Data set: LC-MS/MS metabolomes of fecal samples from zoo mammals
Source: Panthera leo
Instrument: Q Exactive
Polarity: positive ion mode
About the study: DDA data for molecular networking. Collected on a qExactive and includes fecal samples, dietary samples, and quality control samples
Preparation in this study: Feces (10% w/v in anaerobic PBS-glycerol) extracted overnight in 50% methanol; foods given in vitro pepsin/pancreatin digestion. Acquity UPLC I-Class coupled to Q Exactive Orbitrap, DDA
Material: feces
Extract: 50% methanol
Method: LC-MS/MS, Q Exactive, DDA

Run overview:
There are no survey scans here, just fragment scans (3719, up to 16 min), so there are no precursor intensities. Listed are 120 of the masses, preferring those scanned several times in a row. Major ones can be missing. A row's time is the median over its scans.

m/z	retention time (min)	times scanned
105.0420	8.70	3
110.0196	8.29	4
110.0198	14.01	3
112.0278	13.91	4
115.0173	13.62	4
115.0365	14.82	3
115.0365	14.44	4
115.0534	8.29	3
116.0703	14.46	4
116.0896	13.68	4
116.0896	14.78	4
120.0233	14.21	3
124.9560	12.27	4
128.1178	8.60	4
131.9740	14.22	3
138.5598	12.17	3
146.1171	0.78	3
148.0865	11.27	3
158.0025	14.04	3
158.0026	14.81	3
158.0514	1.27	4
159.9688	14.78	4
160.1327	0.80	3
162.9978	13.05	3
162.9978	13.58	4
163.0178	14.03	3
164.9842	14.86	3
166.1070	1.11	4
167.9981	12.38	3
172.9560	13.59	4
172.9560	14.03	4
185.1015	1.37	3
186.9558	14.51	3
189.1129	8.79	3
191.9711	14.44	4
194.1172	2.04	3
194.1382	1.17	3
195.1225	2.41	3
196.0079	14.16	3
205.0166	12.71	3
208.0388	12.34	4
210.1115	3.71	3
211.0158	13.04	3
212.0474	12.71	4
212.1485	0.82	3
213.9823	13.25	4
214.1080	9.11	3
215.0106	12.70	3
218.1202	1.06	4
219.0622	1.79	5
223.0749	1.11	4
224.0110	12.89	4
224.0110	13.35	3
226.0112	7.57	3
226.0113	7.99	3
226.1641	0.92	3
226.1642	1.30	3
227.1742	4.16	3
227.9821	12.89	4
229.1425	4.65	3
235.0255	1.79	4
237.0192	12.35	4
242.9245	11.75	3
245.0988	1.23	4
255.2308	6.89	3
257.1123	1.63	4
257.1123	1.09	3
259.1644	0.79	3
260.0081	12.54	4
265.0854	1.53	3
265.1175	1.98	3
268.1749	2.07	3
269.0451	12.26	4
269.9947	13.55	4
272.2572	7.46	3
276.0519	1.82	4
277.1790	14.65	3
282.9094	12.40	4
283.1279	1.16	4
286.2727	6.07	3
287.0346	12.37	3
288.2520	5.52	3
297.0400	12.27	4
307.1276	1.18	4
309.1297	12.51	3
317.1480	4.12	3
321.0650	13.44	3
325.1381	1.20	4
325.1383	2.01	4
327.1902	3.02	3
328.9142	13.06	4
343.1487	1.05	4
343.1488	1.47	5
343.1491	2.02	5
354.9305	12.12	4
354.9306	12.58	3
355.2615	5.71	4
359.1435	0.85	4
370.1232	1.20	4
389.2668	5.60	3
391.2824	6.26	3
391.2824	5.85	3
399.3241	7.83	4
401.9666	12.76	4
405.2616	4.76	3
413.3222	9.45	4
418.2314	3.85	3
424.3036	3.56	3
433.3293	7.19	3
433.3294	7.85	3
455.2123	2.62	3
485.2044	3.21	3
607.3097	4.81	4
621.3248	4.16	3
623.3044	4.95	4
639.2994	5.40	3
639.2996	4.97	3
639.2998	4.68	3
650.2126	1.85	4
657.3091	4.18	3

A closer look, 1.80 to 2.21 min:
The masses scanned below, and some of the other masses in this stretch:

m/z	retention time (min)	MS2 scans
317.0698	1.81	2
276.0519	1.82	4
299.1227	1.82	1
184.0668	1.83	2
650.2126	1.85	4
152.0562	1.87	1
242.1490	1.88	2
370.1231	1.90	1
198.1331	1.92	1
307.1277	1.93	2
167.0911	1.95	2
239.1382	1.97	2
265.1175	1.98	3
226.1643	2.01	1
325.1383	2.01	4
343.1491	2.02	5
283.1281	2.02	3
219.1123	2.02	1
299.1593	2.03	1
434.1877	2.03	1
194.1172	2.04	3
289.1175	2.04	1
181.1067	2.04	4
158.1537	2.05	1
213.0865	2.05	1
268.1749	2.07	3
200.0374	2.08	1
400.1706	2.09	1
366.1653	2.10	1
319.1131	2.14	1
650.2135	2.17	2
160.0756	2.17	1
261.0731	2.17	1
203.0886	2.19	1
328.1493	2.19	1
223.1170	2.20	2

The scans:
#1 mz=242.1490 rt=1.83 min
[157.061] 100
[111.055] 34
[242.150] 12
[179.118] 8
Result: Likely leuhistin, CC(C)CC(N)C(O)(Cc1c[nH]cn1)C(=O)O (C11H19N3O3, [M+H]+). Confidence 0.72.
Chance of each structure for C11H19N3O3 [M+H]+:
  leuhistin, CC(C)CC(N)C(O)(Cc1c[nH]cn1)C(=O)O (0.72)
  not listed (0.28)
Peaks:
  242.150: C11H20N3O3+ precursor
  179.118: C10H15N2O+ (CH5NO2 lost)
  157.061: C6H9N2O3+ (*C(O)(Cc1c[nH]cn1)C(=O)O)
  111.055: C5H7N2O+

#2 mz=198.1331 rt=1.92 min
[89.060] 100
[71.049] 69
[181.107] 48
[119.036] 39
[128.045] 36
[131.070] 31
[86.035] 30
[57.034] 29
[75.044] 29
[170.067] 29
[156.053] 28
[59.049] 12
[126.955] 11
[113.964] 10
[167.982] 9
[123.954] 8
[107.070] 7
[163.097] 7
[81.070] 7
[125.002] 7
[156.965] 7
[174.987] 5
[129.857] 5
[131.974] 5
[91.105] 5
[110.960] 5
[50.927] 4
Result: C7H20NO5+; most likely C7H16O5 as [M+NH4]+. No structure assigned. Confidence 0.92. Likely class: Glycerolipids.
Chance of each structure for C7H16O5 [M+NH4]+:
  3-(2-hydroxy-3-methoxypropoxy)propane-1,2-diol, COCC(O)COCC(O)CO (0.08)
  3-[(2S)-3-hydroxy-2-methoxypropoxy]propane-1,2-diol, COC(CO)COCC(O)CO (0.07)
  not listed (0.85)
Peaks:
  181.107: C7H17O5+ (NH3 lost)
  163.097: C7H15O4+ (H2O + NH3 lost)
  131.070: C6H11O3+
  107.070: C4H11O3+ (C3H9NO2 lost)
  89.060: C4H9O2+
  81.070: C6H9+
  75.044: C3H7O2+
  71.049: C4H7O+
  59.049: C3H7O+
  57.034: C3H5O+

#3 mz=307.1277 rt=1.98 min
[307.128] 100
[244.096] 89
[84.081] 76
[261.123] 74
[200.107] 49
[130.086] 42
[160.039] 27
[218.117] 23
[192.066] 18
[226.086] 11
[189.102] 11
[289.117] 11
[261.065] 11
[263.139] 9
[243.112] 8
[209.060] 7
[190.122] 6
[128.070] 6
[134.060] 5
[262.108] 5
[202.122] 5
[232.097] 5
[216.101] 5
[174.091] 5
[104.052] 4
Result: The ion is C15H19N2O5+. Confidence 1.00.
Peaks:
  307.128: C15H19N2O5+ precursor
  289.117: C15H17N2O4+ (H2O lost)
  263.139: C14H19N2O3+ (CO2 lost)
  262.108: C14H16NO4+ (CH3NO lost)
  261.123: C14H17N2O3+ (CH2O2 lost)
  244.096: C14H14NO3+ (CH5NO2 lost)
  243.112: C14H15N2O2+ (CH2O2 + H2O lost)
  232.097: C13H14NO3+ (C2H5NO2 lost)
  226.086: C14H12NO2+
  218.117: C13H16NO2+ (C2H3NO3 lost)
  216.101: C13H14NO2+ (C2H5NO3 lost)
  209.060: C14H9O2+
  202.122: C13H16NO+
  200.107: C13H14NO+
  192.066: C10H10NO3+
  190.122: C12H16NO+
  189.102: C11H13N2O+
  174.091: C11H12NO+
  160.039: C9H6NO2+
  134.060: C8H8NO+
  130.086: C6H12NO2+
  128.070: C6H10NO2+
  84.081: C5H10N+

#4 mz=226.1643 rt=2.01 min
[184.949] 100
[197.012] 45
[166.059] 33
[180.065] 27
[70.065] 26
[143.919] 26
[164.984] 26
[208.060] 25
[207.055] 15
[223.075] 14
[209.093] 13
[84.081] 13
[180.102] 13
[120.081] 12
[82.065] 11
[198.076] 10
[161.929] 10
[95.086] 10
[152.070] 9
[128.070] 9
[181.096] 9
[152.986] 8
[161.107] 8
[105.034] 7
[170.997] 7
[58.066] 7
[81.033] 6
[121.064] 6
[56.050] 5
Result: Low-mass fragments fit 95.086 C7H11+, 82.065 C5H8N+, 70.065 C4H8N+, 58.066 C3H8N+, 56.050 C3H6N+. Often a marker: 70.065 (proline immonium); isomers are possible. No confident formula. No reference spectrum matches.

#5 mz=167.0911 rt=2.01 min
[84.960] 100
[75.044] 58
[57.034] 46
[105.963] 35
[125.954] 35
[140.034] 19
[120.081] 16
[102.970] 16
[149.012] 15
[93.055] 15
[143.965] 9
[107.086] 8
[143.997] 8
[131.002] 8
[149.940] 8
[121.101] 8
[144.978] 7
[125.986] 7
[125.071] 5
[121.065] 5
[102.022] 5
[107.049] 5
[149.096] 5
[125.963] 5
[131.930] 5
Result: Low-mass fragments fit 125.071 C6H9N2O+, 93.055 C3H9O3+, 75.044 C3H7O2+. No confident formula. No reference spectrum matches.

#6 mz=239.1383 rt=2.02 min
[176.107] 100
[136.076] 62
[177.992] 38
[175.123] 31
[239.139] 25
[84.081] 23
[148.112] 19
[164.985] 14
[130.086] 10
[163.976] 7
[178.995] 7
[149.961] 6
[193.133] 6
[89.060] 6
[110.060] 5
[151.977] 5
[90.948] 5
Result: C12H19N2O3+; most likely C12H18N2O3 as [M+H]+. No structure assigned. Confidence 0.75.
Chance of each structure for C12H18N2O3 [M+H]+:
  2-amino-6-(2-formyl-5-methylpyrrol-1-yl)hexanoic acid, Cc1ccc(C=O)n1CCCCC(N)C(=O)O (in silico) (0.09)
  NC(CCCCNc1ccc(O)cc1)C(=O)O (in silico) (0.04)
  not listed (0.87)
Peaks:
  239.139: C12H19N2O3+ precursor
  193.133: C11H17N2O+ (CH2O2 lost)
  176.107: C11H14NO+ (CH5NO2 lost)
  175.123: C11H15N2+ (CH2O2 + H2O lost)
  148.112: C10H14N+ (C2H5NO3 lost)
  136.076: C8H10NO+
  130.086: C6H12NO2+
  110.060: C6H8NO+
  84.081: C5H10N+

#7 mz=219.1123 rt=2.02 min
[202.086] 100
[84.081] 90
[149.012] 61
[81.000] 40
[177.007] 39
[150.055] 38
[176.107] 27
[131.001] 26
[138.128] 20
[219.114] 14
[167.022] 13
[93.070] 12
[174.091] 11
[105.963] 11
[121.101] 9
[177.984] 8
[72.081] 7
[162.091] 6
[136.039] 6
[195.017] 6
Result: Tentative composition C12H15N2O2+. Confidence 0.80.
Peaks:
  219.114: C12H15N2O2+ precursor
  202.086: C12H12NO2+ (NH3 lost)
  176.107: C11H14NO+ (HNCO lost)
  174.091: C11H12NO+ (CH3NO lost)
  162.091: C10H12NO+ (C2H3NO lost)
  150.055: C8H8NO2+ (C4H7N lost)
  136.039: C7H6NO2+ (C5H9N lost)
  121.101: C9H13+ (C3H2N2O2 lost)
  93.070: C7H9+
  84.081: C5H10N+
  72.081: C4H10N+

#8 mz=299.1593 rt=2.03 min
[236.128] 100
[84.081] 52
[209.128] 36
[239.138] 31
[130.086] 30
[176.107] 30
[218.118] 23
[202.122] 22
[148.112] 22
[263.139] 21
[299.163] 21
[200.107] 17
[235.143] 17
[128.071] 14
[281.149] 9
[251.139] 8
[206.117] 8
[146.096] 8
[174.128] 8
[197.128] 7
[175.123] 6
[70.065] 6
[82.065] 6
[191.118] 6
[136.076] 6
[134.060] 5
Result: Tentative composition C14H23N2O5+. Confidence 0.55.
Peaks:
  299.163: C14H23N2O5+ precursor
  281.149: C14H21N2O4+ (H2O lost)
  263.139: C14H19N2O3+ (2 H2O lost)
  251.139: C13H19N2O3+ (CH4O2 lost)
  239.138: C12H19N2O3+ (C2H4O2 lost)
  236.128: C13H18NO3+ (CH5NO2 lost)
  235.143: C13H19N2O2+ (CH2O2 + H2O lost)
  218.118: C13H16NO2+
  209.128: C11H17N2O2+ (C3H6O3 lost)
  206.117: C12H16NO2+ (C2H7NO3 lost)
  202.122: C13H16NO+
  200.107: C13H14NO+
  197.128: C10H17N2O2+
  191.118: C11H15N2O+
  176.107: C11H14NO+
  175.123: C11H15N2+
  174.128: C12H16N+
  148.112: C10H14N+
  146.096: C10H12N+
  136.076: C8H10NO+
  134.060: C8H8NO+
  130.086: C6H12NO2+
  128.071: C6H10NO2+
  84.081: C5H10N+
  82.065: C5H8N+
  70.065: C4H8N+

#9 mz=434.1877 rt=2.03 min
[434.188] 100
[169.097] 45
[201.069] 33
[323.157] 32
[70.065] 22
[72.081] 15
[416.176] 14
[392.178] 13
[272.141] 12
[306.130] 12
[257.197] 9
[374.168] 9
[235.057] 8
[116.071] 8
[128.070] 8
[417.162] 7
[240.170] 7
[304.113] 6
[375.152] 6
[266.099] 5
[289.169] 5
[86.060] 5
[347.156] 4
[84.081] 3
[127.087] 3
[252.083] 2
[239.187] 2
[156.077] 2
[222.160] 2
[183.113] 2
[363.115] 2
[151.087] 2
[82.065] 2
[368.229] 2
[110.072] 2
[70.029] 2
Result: C17H32N5O4S2+; most likely C17H31N5O4S2 as [M+H]+. No structure assigned. A better scan would help confirm this. Confidence 0.81.
Peaks:
  434.188: C17H32N5O4S2+ precursor
  417.162: C17H29N4O4S2+ (NH3 lost)
  392.178: C15H30N5O3S2+ (C2H2O lost)
  375.152: C15H27N4O3S2+ (C2H5NO lost)
  374.168: C15H28N5O2S2+ (C2H4O2 lost)
  368.229: C17H30N5O4+ (H2S2 lost)
  363.115: C13H23N4O4S2+ (C4H9N lost)
  347.156: C14H27N4O2S2+ (C3H5NO2 lost)
  323.157: C12H27N4O2S2+
  306.130: C12H24N3O2S2+
  289.169: C12H25N4O2S+
  266.099: C9H20N3O2S2+
  257.197: C12H25N4O2+
  252.083: C8H18N3O2S2+
  240.170: C12H22N3O2+
  239.187: C12H23N4O+
  222.160: C12H20N3O+
  183.113: C9H15N2O2+
  169.097: C8H13N2O2+
  156.077: C6H10N3O2+
  151.087: C8H11N2O+
  128.070: C6H10NO2+
  127.087: C6H11N2O+
  116.071: C5H10NO2+
  110.072: C5H8N3+
  86.060: C4H8NO+
  84.081: C5H10N+
  82.065: C5H8N+
  72.081: C4H10N+
  70.065: C4H8N+
  70.029: C3H4NO+

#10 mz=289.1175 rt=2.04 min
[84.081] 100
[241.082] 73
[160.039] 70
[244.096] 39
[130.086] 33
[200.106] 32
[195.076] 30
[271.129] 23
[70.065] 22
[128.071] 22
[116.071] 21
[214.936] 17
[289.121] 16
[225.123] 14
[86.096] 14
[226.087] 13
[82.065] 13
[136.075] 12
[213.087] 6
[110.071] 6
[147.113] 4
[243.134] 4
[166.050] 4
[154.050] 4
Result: Tentative composition C15H17N2O4+. This ion alone may not settle the call. Confidence 0.86.
Peaks:
  289.121: C15H17N2O4+ precursor
  244.096: C14H14NO3+ (CH3NO lost)
  226.087: C14H12NO2+ (CH5NO2 lost)
  213.087: C9H13N2O4+ (C6H4 lost)
  200.106: C13H14NO+ (C2H3NO3 lost)
  195.076: C9H11N2O3+ (C6H6O lost)
  166.050: C8H8NO3+
  160.039: C9H6NO2+
  154.050: C7H8NO3+
  130.086: C6H12NO2+
  128.071: C6H10NO2+
  116.071: C5H10NO2+
  86.096: C5H12N+
  84.081: C5H10N+
  82.065: C5H8N+
  70.065: C4H8N+

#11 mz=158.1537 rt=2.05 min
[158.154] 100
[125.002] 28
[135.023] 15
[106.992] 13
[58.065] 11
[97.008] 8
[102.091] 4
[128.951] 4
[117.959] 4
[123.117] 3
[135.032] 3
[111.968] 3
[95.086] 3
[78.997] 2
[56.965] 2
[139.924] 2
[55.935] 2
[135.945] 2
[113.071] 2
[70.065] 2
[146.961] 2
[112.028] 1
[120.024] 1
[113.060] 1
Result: Tentative composition C9H20NO+. A better scan would help confirm this.

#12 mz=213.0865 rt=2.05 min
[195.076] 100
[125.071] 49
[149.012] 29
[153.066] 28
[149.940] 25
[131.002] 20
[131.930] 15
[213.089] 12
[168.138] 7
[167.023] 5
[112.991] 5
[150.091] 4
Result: [M+H]+ of C9H12N2O4; a weak lead is O=C(O)CC1NC(=O)C2CCCN2C1=O or something close to it. Confidence 0.53.
Peaks:
  213.089: C9H13N2O4+ precursor
  195.076: C9H11N2O3+ (H2O lost)
  153.066: C7H9N2O2+ (C2H4O2 lost)
  125.071: C6H9N2O+ (C3H4O3 lost)

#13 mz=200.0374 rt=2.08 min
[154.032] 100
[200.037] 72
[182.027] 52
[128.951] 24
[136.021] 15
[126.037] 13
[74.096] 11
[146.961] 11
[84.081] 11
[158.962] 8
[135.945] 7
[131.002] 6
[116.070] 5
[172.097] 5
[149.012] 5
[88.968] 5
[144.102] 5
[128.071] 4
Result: Mass differences fit H2O to 182.027, CH2O2 to 154.032, CH2O2 + H2O to 136.021, C2H2O3 to 126.037. Tentative formulas, best first: C8H10NO3S+ 0.67. Top candidate: [M+H]+ of C8H9NO3S. If C8H10NO3S+: fragments: 182.027 C8H8NO2S+, 154.032 C7H8NOS+, 136.021 C7H6NS+, 128.071 C6H10NO2+, 126.037 C6H8NS+, 88.968 C2HO2S+, 84.081 C5H10N+. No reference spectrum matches.

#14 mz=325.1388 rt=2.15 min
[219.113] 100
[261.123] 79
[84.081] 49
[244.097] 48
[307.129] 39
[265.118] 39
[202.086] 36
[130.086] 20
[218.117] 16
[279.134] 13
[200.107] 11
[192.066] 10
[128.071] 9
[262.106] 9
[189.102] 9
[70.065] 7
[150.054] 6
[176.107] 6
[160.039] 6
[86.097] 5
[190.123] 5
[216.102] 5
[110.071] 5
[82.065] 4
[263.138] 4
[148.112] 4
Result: C15H21N2O6+; most likely C15H20N2O6 as [M+H]+. No structure assigned. Confidence 0.78. Likely class: Carboxylic acids and derivatives.
Chance of each structure for C15H20N2O6 [M+H]+:
  NC(CCCCNC1=CC(=O)C(=O)C=C1CCC(=O)O)C(=O)O (0.15)
  not listed (0.85)
Peaks:
  307.129: C15H19N2O5+ (H2O lost)
  279.134: C14H19N2O4+ (CH2O2 lost)
  265.118: C13H17N2O4+ (C2H4O2 lost)
  263.138: C14H19N2O3+ (CH2O3 lost)
  261.123: C14H17N2O3+ (CH2O2 + H2O lost)
  244.097: C14H14NO3+
  219.113: C12H15N2O2+
  218.117: C13H16NO2+
  216.102: C13H14NO2+
  202.086: C12H12NO2+
  200.107: C13H14NO+
  192.066: C10H10NO3+
  190.123: C12H16NO+
  189.102: C11H13N2O+
  176.107: C11H14NO+
  160.039: C9H6NO2+
  150.054: C8H8NO2+
  148.112: C10H14N+
  130.086: C6H12NO2+
  128.071: C6H10NO2+
  86.097: C5H12N+
  84.081: C5H10N+
  82.065: C5H8N+
  70.065: C4H8N+

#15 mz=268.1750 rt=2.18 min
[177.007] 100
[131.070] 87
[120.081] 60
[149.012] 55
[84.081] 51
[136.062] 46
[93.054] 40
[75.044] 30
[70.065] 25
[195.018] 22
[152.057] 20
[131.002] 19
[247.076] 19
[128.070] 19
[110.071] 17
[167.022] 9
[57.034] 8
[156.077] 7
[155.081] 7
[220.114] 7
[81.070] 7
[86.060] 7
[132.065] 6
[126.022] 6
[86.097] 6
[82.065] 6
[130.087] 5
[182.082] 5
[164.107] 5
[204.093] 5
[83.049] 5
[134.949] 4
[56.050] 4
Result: Low-mass fragments fit 164.107 C10H14NO+, 156.077 C6H10N3O2+, 155.081 C7H11N2O2+, 136.062 C5H6N5+, 110.071 C5H8N3+, 93.054 C3H9O3+, 86.097 C5H12N+, 81.070 C6H9+, 75.044 C3H7O2+, 70.065 C4H8N+, 57.034 C3H5O+. Often a marker: 136.062 (protonated adenine), 110.071 (histidine immonium), 70.065 (proline immonium); isomers are possible. No confident formula. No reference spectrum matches.

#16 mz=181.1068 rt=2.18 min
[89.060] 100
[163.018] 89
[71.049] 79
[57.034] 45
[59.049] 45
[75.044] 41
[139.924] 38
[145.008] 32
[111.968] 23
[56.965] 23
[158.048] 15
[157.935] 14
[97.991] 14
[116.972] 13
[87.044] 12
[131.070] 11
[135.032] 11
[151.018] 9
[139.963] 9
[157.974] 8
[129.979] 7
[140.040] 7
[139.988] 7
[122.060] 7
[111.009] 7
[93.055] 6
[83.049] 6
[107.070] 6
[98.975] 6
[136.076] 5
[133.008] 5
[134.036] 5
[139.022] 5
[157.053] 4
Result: Tentative composition C7H17O5+. A better scan would help confirm this. Confidence 0.68.
Peaks:
  131.070: C6H11O3+
  107.070: C4H11O3+ (C3H6O2 lost)
  93.055: C3H9O3+ (C4H8O2 lost)
  89.060: C4H9O2+ (C3H8O3 lost)
  87.044: C4H7O2+
  83.049: C5H7O+
  75.044: C3H7O2+
  71.049: C4H7O+
  59.049: C3H7O+
  57.034: C3H5O+

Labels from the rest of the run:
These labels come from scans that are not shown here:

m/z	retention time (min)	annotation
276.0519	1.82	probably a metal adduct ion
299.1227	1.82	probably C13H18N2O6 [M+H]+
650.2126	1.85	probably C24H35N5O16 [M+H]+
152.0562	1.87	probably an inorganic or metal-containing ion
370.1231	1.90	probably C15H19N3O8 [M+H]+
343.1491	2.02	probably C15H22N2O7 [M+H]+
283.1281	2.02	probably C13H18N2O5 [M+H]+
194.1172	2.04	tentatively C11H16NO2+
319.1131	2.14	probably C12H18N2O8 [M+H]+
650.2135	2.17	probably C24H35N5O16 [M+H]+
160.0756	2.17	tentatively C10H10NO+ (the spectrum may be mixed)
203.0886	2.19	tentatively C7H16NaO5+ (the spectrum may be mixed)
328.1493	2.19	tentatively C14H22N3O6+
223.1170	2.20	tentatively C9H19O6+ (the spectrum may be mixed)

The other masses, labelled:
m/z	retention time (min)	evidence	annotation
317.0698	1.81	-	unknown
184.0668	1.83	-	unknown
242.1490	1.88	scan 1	likely leuhistin, C11H19N3O3 [M+H]+
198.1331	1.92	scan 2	probably C7H16O5 [M+NH4]+
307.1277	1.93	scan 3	C15H19N2O5+
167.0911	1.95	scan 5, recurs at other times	unknown (perhaps background, or a peak's tail)
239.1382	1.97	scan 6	probably C12H18N2O3 [M+H]+
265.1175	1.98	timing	probably [M+H-H2O]+ of the molecule that gives 283.1281 (C13H18N2O5)
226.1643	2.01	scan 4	unknown
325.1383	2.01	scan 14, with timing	probably [M+H-H2O]+ of the molecule that gives 343.1491 (C15H22N2O7)
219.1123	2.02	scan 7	tentatively C12H15N2O2+
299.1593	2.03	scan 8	tentatively C14H23N2O5+
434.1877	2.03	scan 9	probably C17H31N5O4S2 [M+H]+
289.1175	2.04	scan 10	tentatively C15H17N2O4+
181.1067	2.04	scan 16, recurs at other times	tentatively C7H17O5+ (perhaps background, or a peak's tail)
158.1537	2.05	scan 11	tentatively C9H20NO+
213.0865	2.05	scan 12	tentatively O=C(O)CC1NC(=O)C2CCCN2C1=O or an isomer, C9H12N2O4 [M+H]+
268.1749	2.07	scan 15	unknown
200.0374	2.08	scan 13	unknown
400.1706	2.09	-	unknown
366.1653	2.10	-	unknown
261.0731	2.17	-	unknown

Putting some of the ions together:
- At 2.02 min, 2 masses probably come from one molecule, C15H22N2O7: 343.1491 [M+H]+ and 325.1383 [M+H-H2O]+.
- At 2.02 min, 2 masses probably come from one molecule, C13H18N2O5: 283.1281 [M+H]+ and 265.1175 [M+H-H2O]+.